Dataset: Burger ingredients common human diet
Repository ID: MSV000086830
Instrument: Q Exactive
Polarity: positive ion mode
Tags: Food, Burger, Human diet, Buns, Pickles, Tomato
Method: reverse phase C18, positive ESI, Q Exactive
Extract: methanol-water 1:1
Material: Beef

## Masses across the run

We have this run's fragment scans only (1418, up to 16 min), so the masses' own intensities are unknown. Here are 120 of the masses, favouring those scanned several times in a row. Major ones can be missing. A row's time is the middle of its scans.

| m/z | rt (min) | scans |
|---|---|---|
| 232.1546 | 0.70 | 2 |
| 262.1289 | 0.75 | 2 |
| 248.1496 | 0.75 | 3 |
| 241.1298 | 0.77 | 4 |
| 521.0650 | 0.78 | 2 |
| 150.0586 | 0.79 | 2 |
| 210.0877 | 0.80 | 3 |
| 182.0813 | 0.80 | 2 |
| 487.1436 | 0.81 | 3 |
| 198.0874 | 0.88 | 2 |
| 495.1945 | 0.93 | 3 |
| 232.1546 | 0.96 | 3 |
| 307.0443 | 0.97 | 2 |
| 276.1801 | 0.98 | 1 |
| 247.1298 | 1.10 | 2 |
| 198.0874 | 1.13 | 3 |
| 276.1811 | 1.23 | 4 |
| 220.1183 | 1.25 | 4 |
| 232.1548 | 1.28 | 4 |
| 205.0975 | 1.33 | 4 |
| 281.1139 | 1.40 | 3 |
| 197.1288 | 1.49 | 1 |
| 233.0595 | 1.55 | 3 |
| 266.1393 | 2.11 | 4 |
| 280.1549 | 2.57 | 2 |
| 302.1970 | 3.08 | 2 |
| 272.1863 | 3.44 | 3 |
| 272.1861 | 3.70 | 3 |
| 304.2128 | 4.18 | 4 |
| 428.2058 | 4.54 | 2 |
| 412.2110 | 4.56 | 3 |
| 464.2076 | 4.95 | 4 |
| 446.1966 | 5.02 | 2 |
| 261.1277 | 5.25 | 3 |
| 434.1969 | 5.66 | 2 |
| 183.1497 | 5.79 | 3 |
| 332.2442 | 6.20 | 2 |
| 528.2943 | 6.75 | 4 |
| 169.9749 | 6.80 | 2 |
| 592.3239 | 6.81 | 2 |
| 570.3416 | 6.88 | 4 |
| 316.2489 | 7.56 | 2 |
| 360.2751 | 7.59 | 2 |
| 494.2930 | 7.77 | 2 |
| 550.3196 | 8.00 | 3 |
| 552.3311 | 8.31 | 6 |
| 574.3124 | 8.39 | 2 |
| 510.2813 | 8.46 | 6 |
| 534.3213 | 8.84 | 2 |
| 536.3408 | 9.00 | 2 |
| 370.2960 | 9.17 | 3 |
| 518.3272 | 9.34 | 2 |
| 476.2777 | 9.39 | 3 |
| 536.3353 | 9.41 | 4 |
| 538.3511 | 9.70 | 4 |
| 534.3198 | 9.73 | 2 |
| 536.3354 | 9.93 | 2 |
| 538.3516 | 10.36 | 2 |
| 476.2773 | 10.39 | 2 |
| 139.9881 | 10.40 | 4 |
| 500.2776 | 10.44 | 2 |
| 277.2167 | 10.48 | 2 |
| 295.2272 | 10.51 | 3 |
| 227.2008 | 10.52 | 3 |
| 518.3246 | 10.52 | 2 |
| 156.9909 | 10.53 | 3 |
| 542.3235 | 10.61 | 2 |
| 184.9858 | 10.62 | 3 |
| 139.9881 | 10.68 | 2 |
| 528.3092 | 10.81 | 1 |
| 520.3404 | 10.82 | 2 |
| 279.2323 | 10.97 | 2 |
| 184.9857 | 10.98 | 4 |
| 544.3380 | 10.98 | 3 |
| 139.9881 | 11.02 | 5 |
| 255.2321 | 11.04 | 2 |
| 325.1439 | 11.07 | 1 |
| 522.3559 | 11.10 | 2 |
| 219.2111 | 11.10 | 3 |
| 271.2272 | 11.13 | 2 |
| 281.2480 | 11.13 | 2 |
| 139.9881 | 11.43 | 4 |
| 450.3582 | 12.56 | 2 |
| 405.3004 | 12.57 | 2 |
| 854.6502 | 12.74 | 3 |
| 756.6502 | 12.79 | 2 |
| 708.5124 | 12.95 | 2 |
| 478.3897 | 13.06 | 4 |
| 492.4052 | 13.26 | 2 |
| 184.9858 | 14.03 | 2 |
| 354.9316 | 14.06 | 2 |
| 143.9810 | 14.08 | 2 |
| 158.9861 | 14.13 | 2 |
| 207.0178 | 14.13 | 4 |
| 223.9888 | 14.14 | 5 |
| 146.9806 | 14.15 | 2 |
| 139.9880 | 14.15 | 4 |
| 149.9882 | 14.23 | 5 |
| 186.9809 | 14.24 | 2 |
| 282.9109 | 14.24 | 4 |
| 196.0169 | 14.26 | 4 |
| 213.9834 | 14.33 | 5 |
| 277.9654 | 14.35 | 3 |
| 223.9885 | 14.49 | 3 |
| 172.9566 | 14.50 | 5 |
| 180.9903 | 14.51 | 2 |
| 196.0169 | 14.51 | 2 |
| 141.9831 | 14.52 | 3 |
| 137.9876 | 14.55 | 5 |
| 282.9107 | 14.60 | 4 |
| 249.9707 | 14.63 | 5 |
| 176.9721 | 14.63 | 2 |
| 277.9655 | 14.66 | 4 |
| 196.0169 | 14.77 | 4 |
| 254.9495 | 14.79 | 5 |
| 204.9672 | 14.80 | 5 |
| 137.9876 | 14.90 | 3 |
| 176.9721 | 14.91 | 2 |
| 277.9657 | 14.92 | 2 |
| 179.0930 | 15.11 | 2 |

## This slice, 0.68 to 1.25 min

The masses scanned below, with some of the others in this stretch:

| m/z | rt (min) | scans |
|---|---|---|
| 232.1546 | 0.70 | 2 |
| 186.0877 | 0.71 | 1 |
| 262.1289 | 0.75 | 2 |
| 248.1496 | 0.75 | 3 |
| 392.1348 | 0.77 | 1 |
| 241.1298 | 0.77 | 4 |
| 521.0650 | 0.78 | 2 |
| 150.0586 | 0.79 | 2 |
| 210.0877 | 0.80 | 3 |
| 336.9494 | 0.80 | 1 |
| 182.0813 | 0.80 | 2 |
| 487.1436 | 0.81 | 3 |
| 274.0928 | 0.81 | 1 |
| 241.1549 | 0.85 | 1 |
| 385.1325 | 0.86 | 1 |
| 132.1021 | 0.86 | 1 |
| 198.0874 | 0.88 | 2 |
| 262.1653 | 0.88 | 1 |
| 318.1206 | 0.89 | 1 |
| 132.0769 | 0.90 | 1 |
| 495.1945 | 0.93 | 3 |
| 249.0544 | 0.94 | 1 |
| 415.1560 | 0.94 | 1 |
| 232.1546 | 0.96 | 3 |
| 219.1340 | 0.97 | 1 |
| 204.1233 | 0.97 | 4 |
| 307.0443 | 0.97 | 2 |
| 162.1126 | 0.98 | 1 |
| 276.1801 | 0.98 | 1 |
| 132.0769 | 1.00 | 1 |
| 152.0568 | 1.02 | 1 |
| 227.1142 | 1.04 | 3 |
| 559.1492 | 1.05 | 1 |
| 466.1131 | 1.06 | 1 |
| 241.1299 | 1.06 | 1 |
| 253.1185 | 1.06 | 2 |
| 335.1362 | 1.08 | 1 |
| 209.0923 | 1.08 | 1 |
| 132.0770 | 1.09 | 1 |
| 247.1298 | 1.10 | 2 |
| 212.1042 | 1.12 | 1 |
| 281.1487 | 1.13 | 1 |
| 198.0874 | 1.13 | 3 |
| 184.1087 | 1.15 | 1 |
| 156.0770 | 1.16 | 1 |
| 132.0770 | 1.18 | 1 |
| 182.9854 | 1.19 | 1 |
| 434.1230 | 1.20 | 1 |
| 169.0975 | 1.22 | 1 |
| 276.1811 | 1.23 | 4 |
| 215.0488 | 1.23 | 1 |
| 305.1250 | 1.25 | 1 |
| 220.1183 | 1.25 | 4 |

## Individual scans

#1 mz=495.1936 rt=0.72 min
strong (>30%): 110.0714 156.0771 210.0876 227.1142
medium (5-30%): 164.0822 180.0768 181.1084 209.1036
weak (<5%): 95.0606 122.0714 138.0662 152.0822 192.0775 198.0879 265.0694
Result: By mass alone: 156.0771 C6H10N3O2+, 110.0714 C5H8N3+. Possible markers: 110.0714 (histidine immonium). Ranked ion formulas (unconfirmed): C18H31N4O12+, score 0.26. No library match.

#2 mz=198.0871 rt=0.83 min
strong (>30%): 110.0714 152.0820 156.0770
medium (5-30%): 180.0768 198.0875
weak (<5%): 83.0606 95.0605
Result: Neutral formula C8H11N3O3 ([M+H]+); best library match N-Acetylhistidine, SMILES CC(=O)NC(Cc1cnc[nH]1)C(=O)O. No standard was run, so an isomer is possible.
Fragment ions: 198.0875: precursor; 180.0768: C8H10N3O2+ loss of H2O; 156.0770: C6H10N3O2+ loss of C2H2O; 152.0820: C7H10N3O+ loss of CH2O2; 110.0714: C5H8N3+ histidine immonium; 95.0605: C5H7N2+

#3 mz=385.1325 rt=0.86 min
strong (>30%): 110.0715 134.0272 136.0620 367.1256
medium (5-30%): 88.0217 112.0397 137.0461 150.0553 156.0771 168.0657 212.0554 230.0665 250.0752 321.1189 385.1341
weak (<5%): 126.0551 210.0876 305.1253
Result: By mass alone: 168.0657 C8H10NO3+, 156.0771 C6H10N3O2+, 137.0461 C5H5N4O+, 136.0620 C5H6N5+, 112.0397 C5H6NO2+, 110.0715 C5H8N3+. Possible markers: 136.0620 (protonated adenine), 110.0715 (histidine immonium). Formula: undetermined. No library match.

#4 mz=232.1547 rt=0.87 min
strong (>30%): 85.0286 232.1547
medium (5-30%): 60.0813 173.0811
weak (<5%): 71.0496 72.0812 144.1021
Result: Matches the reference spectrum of CAR 4:0: C11H22NO4, ion [M]+. Branching and the place of the chain on the backbone are not determined.
Fragment ions: 232.1547: precursor; 173.0811: C8H13O4+ loss of C3H9N; 144.1021: C7H14NO2+ loss of C4H8O2; 85.0286: C4H5O2+; 71.0496: C4H7O+; 60.0813: C3H10N+

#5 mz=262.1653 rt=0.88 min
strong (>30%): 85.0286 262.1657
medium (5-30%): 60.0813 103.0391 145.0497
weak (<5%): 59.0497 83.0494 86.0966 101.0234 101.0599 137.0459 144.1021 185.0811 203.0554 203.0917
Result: CAR 5:0;O, C12H23NO5, [M+H]+; acylcarnitine by its class-specific fragments.
Fragment ions: 262.1657: precursor; 203.0917: C9H15O5+ loss of C3H9N; 145.0497: C6H9O4+; 144.1021: C7H14NO2+; 103.0391: C4H7O3+; 85.0286: C4H5O2+; 60.0813: C3H10N+

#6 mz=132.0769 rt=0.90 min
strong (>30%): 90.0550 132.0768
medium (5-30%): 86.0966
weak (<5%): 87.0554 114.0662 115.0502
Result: Likely Creatine, CN(CC(=O)O)C(=N)N (C4H9N3O2, [M+H]+).
Possible structures for C4H9N3O2 [M+H]+ (probability): Creatine, CN(CC(=O)O)C(=N)N (0.89); other (0.11)
Fragment ions: 132.0768: precursor; 90.0550: C3H8NO2+ loss of CH2N2

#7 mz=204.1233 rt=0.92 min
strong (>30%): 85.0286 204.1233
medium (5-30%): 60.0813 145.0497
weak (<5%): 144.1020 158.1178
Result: The ion is C9H18NO4+. Class: Carboxylic acids and derivatives.
Fragment ions: 204.1233: precursor; 145.0497: C6H9O4+ loss of C3H9N; 85.0286: C4H5O2+; 60.0813: C3H10N+

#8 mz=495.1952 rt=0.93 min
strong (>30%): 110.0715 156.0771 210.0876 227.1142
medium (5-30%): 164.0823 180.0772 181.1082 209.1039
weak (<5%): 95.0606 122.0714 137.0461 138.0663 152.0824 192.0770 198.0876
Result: By mass alone: 156.0771 C6H10N3O2+, 110.0715 C5H8N3+. Possible markers: 110.0715 (histidine immonium). Formula: undetermined. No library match.

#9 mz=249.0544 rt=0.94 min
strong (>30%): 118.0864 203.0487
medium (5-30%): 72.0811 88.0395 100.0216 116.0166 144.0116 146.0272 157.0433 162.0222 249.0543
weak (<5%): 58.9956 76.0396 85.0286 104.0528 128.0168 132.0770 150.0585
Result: Likely formula C8H12N2O5S ([M+H]+, ion C8H13N2O5S+). Class: Carboxylic acids and derivatives.
Possible structures for C8H12N2O5S [M+H]+ (probability): CC1(C(=O)O)NC(C(=O)NCC(=O)O)CS1 (in silico) (0.11); O=C(O)CNC(=O)C1CSCC(C(=O)O)N1 (in silico) (0.08); other (0.81)
Fragment ions: 249.0543: precursor; 203.0487: C7H11N2O3S+ loss of CH2O2; 162.0222: C5H8NO3S+ loss of C3H5NO2; 157.0433: C6H9N2OS+ loss of C2H4O4; 146.0272: C5H8NO2S+; 144.0116: C5H6NO2S+; 118.0864: C5H12NO2+; 116.0166: C4H6NOS+; 100.0216: C4H6NS+; 88.0395: C3H6NO2+; 72.0811: C4H10N+

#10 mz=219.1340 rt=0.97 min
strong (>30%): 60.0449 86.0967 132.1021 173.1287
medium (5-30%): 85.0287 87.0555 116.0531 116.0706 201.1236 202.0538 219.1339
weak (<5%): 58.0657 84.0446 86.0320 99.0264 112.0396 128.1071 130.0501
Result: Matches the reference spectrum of Serylleucine. Formula C9H18N2O4, ion [M+H]+, structure CC(C)CC(NC(=O)C(N)CO)C(=O)O. A positional isomer or stereoisomer could give the same spectrum.
Fragment ions: 219.1339: precursor; 201.1236: C9H17N2O3+ loss of H2O; 173.1287: C8H17N2O2+ loss of CH2O2; 132.1021: C6H14NO2+ loss of C3H5NO2; 128.1071: C7H14NO+ loss of C2H5NO3; 87.0555: C3H7N2O+; 86.0967: C5H12N+; 60.0449: C2H6NO+

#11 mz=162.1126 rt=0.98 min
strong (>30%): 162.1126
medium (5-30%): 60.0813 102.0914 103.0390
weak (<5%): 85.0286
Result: The ion is C7H16NO3+.
Fragment ions: 162.1126: precursor; 103.0390: C4H7O3+ loss of C3H9N; 102.0914: C5H12NO+ loss of C2H4O2; 85.0286: C4H5O2+; 60.0813: C3H10N+

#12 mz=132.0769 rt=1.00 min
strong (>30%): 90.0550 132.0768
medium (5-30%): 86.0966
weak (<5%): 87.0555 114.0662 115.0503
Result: Likely Creatine, CN(CC(=O)O)C(=N)N (C4H9N3O2, [M+H]+). Class: Carboxylic acids and derivatives.
Possible structures for C4H9N3O2 [M+H]+ (probability): Creatine, CN(CC(=O)O)C(=N)N (0.89); other (0.11)
Fragment ions: 132.0768: precursor; 90.0550: C3H8NO2+ loss of CH2N2

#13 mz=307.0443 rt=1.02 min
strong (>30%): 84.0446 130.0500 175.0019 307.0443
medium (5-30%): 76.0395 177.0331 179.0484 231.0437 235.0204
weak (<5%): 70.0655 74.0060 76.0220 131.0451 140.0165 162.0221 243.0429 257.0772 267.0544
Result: Losses from the precursor: C5H8O4 to 175.0019. By mass alone: 130.0500 C5H8NO3+, 84.0446 C4H6NO+, 76.0395 C2H6NO2+. Possible markers: 84.0446 (glutamate or glutamine fragment). Ranked ion formulas (unconfirmed): C8H12N4O7P+, score 0.46. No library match.

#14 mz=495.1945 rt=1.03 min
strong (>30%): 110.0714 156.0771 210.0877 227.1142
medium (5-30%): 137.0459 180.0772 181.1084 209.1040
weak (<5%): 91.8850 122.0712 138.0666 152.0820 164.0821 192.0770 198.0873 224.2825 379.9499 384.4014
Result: By mass alone: 156.0771 C6H10N3O2+, 137.0459 C5H5N4O+, 110.0714 C5H8N3+. Possible markers: 110.0714 (histidine immonium). Ranked ion formulas (unconfirmed): C18H31N4O12+, score 0.37. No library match.

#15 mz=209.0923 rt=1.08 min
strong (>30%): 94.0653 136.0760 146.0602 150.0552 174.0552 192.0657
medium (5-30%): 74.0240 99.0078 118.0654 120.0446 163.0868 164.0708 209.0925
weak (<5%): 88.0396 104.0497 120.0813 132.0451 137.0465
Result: Level 2: Kynurenine | C10H12N2O3 | [M+H]+ | c1cccc(N)c1C(=O)CC(N)C(=O)O.
Fragment ions: 209.0925: precursor; 192.0657: C10H10NO3+ loss of NH3; 174.0552: C10H8NO2+ loss of H2O + NH3; 164.0708: C9H10NO2+ loss of CH3NO; 163.0868: C9H11N2O+ loss of CH2O2; 150.0552: C8H8NO2+ loss of C2H5NO; 146.0602: C9H8NO+ loss of CH5NO2; 136.0760: C8H10NO+ (*CC(=O)c1ccccc1N); 132.0451: C8H6NO+ loss of C2H7NO2; 120.0446: C7H6NO+ (*C(=O)c1ccccc1N); 118.0654: C8H8N+ loss of C2H5NO3; 104.0497: C7H6N+; 99.0078: C4H3O3+; 94.0653: C6H8N+ (*c1ccccc1N); 88.0396: C3H6NO2+; 74.0240: C2H4NO2+

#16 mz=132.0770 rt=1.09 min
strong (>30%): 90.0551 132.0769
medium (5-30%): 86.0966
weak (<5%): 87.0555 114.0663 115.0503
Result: Likely Creatine, CN(CC(=O)O)C(=N)N (C4H9N3O2, [M+H]+). Class: Carboxylic acids and derivatives.
Possible structures for C4H9N3O2 [M+H]+ (probability): Creatine, CN(CC(=O)O)C(=N)N (0.89); other (0.11)
Fragment ions: 132.0769: precursor; 90.0551: C3H8NO2+ loss of CH2N2

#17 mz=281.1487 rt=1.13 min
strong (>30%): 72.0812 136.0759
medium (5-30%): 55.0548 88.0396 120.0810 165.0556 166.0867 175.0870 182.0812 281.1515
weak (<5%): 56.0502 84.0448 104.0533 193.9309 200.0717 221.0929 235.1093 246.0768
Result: Likely Val-Tyr, CC(C)C(N)C(=O)NC(Cc1ccc(O)cc1)C(=O)O or a close isomer (C14H20N2O4, [M+H]+).
Fragment ions: 281.1515: precursor; 200.0717: C12H10NO2+; 182.0812: C9H12NO3+ loss of C5H9NO; 175.0870: C10H11N2O+; 166.0867: C9H12NO2+; 165.0556: C9H9O3+; 136.0759: C8H10NO+; 120.0810: C8H10N+; 88.0396: C3H6NO2+; 72.0812: C4H10N+; 55.0548: C4H7+

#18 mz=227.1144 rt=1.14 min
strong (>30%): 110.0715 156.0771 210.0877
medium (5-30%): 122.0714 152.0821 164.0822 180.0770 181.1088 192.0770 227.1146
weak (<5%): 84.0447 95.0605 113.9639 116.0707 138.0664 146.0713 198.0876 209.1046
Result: Level 2: Carnosine | C9H14N4O3 | [M+H]+ | [nH]1cnc(CC(NC(=O)CCN)C(=O)O)c1 Stereochemistry is not determined.
Fragment ions: 227.1146: precursor; 210.0877: C9H12N3O3+ loss of NH3; 209.1046: C9H13N4O2+ loss of H2O; 198.0876: C8H12N3O3+ loss of CH3N; 192.0770: C9H10N3O2+ loss of H2O + NH3; 181.1088: C8H13N4O+ loss of CH2O2; 180.0770: C8H10N3O2+ loss of CH5NO; 164.0822: C8H10N3O+ loss of CH5NO2; 156.0771: C6H10N3O2+ (*NC(Cc1c[nH]cn1)C(=O)O); 152.0821: C7H10N3O+ loss of C2H5NO2; 146.0713: C8H8N3+; 138.0664: C6H8N3O+ loss of C3H7NO2; 122.0714: C6H8N3+; 110.0715: C5H8N3+ histidine immonium; 95.0605: C5H7N2+

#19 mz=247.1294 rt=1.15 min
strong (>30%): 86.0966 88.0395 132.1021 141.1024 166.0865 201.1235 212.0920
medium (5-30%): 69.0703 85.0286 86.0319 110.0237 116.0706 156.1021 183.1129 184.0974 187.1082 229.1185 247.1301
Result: Neutral formula C10H18N2O5 ([M+H]+); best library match aspartylleucine, SMILES CC(C)CC(NC(=O)C(N)CC(=O)O)C(=O)O. Isomers are not excluded.
Fragment ions: 247.1301: precursor; 229.1185: C10H17N2O4+ loss of H2O; 212.0920: C10H14NO4+ loss of H2O + NH3; 201.1235: C9H17N2O3+ loss of CH2O2; 187.1082: C8H15N2O3+ loss of C2H4O2; 184.0974: C9H14NO3+ loss of CH5NO2; 183.1129: C9H15N2O2+ loss of CH2O2 + H2O; 166.0865: C9H12NO2+; 156.1021: C8H14NO2+ loss of C2H5NO3; 141.1024: C7H13N2O+; 132.1021: C6H14NO2+; 116.0706: C5H10NO2+; 110.0237: C5H4NO2+; 88.0395: C3H6NO2+; 86.0966: C5H12N+; 69.0703: C5H9+

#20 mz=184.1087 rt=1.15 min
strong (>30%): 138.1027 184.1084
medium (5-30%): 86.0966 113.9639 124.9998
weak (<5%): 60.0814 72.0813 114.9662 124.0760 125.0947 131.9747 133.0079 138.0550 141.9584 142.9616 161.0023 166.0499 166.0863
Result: Likely formula C8H13N3O2 ([M+H]+, ion C8H14N3O2+).
Possible structures for C8H13N3O2 [M+H]+ (probability): 2-[2-(1H-imidazol-5-yl)ethyl-methylamino]acetic acid, CN(CCc1cnc[nH]1)CC(=O)O (0.44); 2-[(1,3,5-trimethylpyrazol-4-yl)amino]acetic acid, Cc1nn(C)c(C)c1NCC(=O)O (0.04); other (0.52)
Fragment ions: 184.1084: precursor; 138.1027: C7H12N3+ loss of CH2O2; 86.0966: C5H12N+ loss of C3H2N2O2

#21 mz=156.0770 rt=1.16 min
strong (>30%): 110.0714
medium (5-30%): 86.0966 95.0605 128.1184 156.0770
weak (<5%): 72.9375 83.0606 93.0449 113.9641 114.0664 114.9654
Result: The ion is C6H10N3O2+. Class: Carboxylic acids and derivatives. May be an in-source fragment.
Fragment ions: 156.0770: precursor; 110.0714: C5H8N3+ loss of CH2O2; 95.0605: C5H7N2+ loss of CH3NO2

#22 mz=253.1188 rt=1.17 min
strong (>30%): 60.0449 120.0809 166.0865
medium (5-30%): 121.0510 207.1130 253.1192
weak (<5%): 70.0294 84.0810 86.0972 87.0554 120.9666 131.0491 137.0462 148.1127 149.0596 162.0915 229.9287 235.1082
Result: [M+H]+ of C12H16N2O4. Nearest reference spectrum Ser-phe, NC(CO)C(=O)NC(Cc1ccccc1)C(=O)O; the fit is partial, so an isomer is as likely.
Fragment ions: 253.1192: precursor; 235.1082: C12H15N2O3+ loss of H2O; 207.1130: C11H15N2O2+ loss of CH2O2; 166.0865: C9H12NO2+ loss of C3H5NO2; 162.0915: C10H12NO+ loss of C2H5NO3; 149.0596: C9H9O2+; 131.0491: C9H7O+; 120.0809: C8H10N+; 87.0554: C3H7N2O+; 86.0972: C5H12N+; 84.0810: C5H10N+; 60.0449: C2H6NO+

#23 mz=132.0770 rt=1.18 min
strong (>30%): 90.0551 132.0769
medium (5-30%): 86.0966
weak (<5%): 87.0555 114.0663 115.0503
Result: Likely Creatine, CN(CC(=O)O)C(=N)N (C4H9N3O2, [M+H]+).
Possible structures for C4H9N3O2 [M+H]+ (probability): Creatine, CN(CC(=O)O)C(=N)N (0.89); other (0.11)
Fragment ions: 132.0769: precursor; 90.0551: C3H8NO2+ loss of CH2N2

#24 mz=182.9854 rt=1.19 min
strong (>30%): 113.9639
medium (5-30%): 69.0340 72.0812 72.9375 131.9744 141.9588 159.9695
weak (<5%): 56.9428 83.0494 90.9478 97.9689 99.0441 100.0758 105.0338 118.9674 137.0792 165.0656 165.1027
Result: Likely inorganic or metal-containing ion.

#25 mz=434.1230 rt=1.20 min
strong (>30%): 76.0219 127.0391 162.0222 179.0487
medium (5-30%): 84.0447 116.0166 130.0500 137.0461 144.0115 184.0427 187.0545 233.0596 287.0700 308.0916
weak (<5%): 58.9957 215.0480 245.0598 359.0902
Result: Likely formula C16H23N3O9S ([M+H]+, ion C16H24N3O9S+).
Fragment ions: 308.0916: C10H18N3O6S+; 287.0700: C11H15N2O5S+; 245.0598: C9H13N2O4S+; 184.0427: C8H10NO2S+; 162.0222: C5H8NO3S+; 144.0115: C5H6NO2S+; 130.0500: C5H8NO3+; 127.0391: C6H7O3+; 116.0166: C4H6NOS+; 84.0447: C4H6NO+; 76.0219: C2H6NS+

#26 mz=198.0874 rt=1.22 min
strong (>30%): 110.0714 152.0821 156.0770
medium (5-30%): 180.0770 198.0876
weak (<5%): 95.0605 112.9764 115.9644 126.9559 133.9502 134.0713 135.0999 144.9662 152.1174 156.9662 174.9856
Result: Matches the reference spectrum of N-Acetylhistidine. Formula C8H11N3O3, ion [M+H]+, structure CC(=O)NC(Cc1cnc[nH]1)C(=O)O.
Fragment ions: 198.0876: precursor; 180.0770: C8H10N3O2+ loss of H2O; 156.0770: C6H10N3O2+ loss of C2H2O; 152.0821: C7H10N3O+ loss of CH2O2; 134.0713: C7H8N3+ loss of CH2O2 + H2O; 110.0714: C5H8N3+ histidine immonium; 95.0605: C5H7N2+

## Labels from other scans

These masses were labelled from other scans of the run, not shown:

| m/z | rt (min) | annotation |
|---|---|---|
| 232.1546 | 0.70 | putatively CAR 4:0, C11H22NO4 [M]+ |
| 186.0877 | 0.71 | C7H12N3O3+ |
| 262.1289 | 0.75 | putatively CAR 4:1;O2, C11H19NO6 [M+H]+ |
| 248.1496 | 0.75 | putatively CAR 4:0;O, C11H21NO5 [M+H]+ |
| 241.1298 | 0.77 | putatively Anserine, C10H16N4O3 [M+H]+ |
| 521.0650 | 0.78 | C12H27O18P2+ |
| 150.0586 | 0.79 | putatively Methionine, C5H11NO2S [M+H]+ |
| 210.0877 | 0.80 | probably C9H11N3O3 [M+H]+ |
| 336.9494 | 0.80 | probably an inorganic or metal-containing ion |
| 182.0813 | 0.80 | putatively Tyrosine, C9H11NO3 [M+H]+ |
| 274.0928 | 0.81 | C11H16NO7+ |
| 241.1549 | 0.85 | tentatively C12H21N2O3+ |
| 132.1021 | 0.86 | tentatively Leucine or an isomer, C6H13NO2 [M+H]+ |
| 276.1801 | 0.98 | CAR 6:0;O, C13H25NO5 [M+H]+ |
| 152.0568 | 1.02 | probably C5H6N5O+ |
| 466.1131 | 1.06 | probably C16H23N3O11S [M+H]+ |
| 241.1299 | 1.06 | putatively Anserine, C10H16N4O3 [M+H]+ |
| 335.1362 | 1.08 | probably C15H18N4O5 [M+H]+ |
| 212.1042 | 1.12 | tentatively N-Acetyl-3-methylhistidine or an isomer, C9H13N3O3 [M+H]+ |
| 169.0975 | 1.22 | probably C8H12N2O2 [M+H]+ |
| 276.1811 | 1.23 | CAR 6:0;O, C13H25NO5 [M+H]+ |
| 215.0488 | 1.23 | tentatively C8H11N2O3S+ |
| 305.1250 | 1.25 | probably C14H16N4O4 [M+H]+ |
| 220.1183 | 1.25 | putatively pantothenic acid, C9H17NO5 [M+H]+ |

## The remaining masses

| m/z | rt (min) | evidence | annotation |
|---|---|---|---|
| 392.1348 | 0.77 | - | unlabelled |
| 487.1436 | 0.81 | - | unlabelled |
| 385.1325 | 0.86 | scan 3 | unlabelled |
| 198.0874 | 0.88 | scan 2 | putatively N-Acetylhistidine, C8H11N3O3 [M+H]+ |
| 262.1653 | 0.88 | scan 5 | CAR 5:0;O, C12H23NO5 [M+H]+ |
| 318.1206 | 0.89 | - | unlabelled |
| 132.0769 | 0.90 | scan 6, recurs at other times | likely Creatine, C4H9N3O2 [M+H]+ (perhaps background, or a peak's tail) |
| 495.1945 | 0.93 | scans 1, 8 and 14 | unlabelled |
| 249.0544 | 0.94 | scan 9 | probably C8H12N2O5S [M+H]+ |
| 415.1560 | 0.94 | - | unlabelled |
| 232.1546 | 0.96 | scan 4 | putatively CAR 4:0, C11H22NO4 [M]+ |
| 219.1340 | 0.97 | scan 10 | putatively Serylleucine or an isomer, C9H18N2O4 [M+H]+ |
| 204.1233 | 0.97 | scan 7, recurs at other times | C9H18NO4+ (perhaps background, or a peak's tail) |
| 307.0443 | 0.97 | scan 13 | unlabelled |
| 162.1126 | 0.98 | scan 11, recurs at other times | C7H16NO3+ (perhaps background, or a peak's tail) |
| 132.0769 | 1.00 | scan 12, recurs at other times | likely Creatine, C4H9N3O2 [M+H]+ (perhaps background, or a peak's tail) |
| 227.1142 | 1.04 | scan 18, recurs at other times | putatively Carnosine, C9H14N4O3 [M+H]+ (perhaps background, or a peak's tail) |
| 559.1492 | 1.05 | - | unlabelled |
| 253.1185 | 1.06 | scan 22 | tentatively Ser-phe or an isomer, C12H16N2O4 [M+H]+ |
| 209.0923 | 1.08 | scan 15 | putatively Kynurenine, C10H12N2O3 [M+H]+ |
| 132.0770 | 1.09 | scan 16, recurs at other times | likely Creatine, C4H9N3O2 [M+H]+ (perhaps background, or a peak's tail) |
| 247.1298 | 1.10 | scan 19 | putatively aspartylleucine or an isomer, C10H18N2O5 [M+H]+ |
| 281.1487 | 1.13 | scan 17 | likely Val-Tyr or an isomer, C14H20N2O4 [M+H]+ |
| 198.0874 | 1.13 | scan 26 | putatively N-Acetylhistidine, C8H11N3O3 [M+H]+ |
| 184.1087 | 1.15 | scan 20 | probably C8H13N3O2 [M+H]+ |
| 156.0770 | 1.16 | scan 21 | C6H10N3O2+ |
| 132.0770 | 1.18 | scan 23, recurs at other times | likely Creatine, C4H9N3O2 [M+H]+ (perhaps background, or a peak's tail) |
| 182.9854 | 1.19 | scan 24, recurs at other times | probably an inorganic or metal-containing ion (perhaps background, or a peak's tail) |
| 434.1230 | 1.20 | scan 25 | probably C16H23N3O9S [M+H]+ |